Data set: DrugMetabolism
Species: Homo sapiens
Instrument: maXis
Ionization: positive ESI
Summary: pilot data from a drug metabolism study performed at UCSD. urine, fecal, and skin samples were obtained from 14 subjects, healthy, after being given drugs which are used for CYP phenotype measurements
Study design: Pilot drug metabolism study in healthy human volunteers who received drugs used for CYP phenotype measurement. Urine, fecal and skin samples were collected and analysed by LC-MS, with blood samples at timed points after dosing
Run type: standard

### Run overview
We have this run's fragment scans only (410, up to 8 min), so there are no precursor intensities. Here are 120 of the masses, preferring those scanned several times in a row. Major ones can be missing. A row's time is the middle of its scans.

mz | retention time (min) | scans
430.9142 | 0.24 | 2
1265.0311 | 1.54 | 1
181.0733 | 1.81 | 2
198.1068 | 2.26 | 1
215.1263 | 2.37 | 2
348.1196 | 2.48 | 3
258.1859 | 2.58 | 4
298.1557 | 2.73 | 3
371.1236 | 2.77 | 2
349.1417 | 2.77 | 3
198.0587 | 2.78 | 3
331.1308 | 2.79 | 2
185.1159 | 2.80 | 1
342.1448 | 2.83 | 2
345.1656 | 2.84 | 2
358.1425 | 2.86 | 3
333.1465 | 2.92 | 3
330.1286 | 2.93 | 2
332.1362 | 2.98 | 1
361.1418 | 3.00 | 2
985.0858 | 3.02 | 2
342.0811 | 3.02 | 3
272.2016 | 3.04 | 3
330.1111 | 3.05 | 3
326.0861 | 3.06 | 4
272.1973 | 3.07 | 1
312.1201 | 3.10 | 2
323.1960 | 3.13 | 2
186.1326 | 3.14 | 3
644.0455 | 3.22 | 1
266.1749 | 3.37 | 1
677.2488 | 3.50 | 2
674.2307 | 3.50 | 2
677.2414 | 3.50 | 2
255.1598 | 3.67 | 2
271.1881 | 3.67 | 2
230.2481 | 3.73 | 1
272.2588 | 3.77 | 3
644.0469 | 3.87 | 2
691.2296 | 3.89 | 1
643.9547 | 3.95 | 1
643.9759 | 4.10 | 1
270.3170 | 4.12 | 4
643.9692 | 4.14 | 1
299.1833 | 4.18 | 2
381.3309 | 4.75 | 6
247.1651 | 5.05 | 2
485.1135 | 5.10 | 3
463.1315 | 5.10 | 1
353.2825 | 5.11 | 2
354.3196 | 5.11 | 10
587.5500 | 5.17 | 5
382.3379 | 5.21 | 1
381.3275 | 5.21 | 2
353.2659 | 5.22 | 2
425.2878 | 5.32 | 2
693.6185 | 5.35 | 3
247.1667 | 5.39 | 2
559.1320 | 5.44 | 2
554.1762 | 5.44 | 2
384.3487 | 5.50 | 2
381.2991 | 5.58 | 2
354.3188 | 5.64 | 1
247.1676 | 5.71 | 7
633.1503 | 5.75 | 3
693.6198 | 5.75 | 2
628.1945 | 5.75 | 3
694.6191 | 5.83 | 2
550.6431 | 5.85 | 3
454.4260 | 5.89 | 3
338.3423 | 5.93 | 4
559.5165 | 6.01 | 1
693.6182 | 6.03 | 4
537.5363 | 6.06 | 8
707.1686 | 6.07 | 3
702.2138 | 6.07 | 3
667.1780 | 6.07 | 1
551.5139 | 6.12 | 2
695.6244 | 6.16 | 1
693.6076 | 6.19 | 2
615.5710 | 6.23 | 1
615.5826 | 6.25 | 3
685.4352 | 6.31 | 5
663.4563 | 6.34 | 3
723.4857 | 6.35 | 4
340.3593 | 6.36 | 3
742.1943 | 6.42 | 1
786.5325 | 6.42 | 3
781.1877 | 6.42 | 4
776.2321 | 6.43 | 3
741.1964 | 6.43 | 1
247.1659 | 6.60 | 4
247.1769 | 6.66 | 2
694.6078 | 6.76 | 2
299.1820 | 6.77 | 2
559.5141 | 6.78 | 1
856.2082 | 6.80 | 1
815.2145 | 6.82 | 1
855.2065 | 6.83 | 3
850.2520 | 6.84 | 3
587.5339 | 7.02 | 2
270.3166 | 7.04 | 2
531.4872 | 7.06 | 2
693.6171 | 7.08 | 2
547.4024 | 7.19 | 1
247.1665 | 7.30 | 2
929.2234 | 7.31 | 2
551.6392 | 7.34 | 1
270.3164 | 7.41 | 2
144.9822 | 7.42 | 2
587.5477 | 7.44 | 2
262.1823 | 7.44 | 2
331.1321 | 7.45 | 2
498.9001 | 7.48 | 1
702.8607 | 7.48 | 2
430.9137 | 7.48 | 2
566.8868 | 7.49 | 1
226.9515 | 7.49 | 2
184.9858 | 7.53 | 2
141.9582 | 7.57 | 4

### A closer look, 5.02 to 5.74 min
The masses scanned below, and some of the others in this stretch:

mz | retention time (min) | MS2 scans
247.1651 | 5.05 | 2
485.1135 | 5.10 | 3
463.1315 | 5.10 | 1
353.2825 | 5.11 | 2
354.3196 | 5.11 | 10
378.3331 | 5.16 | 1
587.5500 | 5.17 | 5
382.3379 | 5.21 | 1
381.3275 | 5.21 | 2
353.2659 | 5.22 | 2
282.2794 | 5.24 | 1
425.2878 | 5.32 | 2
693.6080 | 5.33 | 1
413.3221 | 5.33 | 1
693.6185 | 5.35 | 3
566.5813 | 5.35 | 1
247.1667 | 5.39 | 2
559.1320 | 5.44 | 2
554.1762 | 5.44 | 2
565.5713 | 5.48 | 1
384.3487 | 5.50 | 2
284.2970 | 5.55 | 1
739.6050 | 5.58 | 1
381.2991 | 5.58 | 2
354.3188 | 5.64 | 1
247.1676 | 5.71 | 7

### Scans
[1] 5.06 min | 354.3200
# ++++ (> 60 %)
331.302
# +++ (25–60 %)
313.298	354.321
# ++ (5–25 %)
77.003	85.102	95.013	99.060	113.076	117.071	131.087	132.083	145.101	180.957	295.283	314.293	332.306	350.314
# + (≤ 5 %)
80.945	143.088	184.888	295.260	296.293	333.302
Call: Low-mass fragments fit 145.101 C11H13+, 85.102 C6H13+. Formula: undetermined. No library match.

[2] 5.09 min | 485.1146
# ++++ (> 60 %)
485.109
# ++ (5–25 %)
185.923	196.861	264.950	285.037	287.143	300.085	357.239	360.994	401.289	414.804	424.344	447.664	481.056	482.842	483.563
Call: Composition C23H21F3N2NaO3S+; not identified further. This ion alone may not settle the call.

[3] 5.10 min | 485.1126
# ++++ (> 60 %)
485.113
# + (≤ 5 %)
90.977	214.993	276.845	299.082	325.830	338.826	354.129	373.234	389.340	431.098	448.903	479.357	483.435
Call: Composition C23H21F3N2NaO3S+; not identified further. This ion alone may not settle the call.

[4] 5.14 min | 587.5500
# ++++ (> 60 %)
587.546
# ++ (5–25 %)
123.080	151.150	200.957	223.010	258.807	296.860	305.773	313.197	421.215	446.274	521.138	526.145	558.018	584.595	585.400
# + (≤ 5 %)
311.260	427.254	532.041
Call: Best ion formula, uncertain: C36H72N2NaO2+. This ion alone may not settle the call.

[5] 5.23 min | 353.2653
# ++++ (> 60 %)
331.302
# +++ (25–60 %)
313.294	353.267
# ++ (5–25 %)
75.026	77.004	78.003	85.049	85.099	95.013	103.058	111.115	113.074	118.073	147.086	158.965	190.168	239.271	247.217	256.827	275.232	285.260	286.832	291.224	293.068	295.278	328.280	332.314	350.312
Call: Best ion formula, uncertain: C19H38NaO4+. This ion alone may not settle the call. Some main peaks are unassigned, so the spectrum may be mixed.

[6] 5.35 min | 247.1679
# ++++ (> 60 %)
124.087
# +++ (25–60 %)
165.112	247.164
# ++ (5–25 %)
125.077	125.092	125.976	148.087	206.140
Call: Best ion formula, uncertain: C16H23O2+.

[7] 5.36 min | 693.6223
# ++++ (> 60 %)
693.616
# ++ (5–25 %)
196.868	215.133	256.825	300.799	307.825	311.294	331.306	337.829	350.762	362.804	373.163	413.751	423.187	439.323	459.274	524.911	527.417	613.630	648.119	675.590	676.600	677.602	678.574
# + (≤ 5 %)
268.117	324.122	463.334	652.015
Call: Best ion formula, uncertain: C40H85O8+. This ion alone may not settle the call.

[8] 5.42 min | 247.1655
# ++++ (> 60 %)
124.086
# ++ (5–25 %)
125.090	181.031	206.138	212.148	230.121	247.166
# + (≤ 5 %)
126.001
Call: Best ion formula, uncertain: C12H19N6+. This scan alone may not settle the call.
Fragment ions: m/z 124.086 C6H10N3+ (loss of C6H9N3); m/z 206.138 C10H16N5+ (loss of C2H3N); m/z 247.166 C12H19N6+ (precursor)

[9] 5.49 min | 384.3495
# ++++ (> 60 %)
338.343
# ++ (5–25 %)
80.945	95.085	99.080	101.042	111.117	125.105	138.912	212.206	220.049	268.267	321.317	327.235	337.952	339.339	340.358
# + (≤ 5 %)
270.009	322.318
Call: Composition C23H46NO3+; not identified further. This scan alone may not settle the call.
Fragment ions: m/z 95.085 C7H11+; m/z 99.080 C6H11O+; m/z 111.117 C8H15+; m/z 321.317 C22H41O+ (loss of CH5NO2); m/z 338.343 C22H44NO+ (loss of CH2O2); m/z 340.358 C22H46NO+ (loss of CO2)

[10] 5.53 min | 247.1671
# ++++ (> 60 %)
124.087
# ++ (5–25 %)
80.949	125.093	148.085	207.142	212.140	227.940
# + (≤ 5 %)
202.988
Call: Best ion formula, uncertain: C12H19N6+. This scan alone may not settle the call.
Fragment ions: m/z 124.087 C6H10N3+ (loss of C6H9N3); m/z 148.085 C8H10N3+ (loss of C4H9N3)

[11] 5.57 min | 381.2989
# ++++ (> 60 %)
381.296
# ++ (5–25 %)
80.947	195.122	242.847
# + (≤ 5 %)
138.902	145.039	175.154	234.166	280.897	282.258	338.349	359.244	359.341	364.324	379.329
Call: Best ion formula, uncertain: C21H42NaO4+. This ion alone may not settle the call.

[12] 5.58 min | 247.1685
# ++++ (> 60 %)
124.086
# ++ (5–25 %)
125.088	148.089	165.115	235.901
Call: Best ion formula, uncertain: C16H23O2+.

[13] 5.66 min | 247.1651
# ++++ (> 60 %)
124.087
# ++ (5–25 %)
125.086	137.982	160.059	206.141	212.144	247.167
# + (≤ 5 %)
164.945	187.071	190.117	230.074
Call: Best ion formula, uncertain: C12H19N6+. This scan alone may not settle the call.
Fragment ions: m/z 124.087 C6H10N3+ (loss of C6H9N3); m/z 206.141 C10H16N5+ (loss of C2H3N); m/z 247.167 C12H19N6+ (precursor)

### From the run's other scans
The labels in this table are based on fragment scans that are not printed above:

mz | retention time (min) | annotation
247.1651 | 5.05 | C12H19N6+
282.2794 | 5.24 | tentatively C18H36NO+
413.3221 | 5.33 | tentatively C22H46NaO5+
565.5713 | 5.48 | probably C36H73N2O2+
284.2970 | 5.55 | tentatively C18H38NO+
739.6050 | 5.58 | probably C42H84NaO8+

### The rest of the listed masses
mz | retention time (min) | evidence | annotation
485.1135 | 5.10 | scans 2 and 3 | probably C23H21F3N2NaO3S+
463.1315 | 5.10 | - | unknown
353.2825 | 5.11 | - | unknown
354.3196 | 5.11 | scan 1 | unknown
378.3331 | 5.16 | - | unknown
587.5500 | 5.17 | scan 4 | tentatively C36H72N2NaO2+
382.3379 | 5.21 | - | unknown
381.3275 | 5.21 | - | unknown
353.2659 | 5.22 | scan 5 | tentatively C19H38NaO4+ (the spectrum may be mixed)
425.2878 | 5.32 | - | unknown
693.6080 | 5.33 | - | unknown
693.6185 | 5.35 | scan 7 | tentatively C40H85O8+
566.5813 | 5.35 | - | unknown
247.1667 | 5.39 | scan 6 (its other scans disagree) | tentatively C16H23O2+
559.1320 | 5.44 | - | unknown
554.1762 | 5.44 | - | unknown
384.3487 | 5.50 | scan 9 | probably C23H46NO3+
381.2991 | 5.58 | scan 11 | tentatively C21H42NaO4+
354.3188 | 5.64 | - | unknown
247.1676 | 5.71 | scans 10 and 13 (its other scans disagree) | tentatively C12H19N6+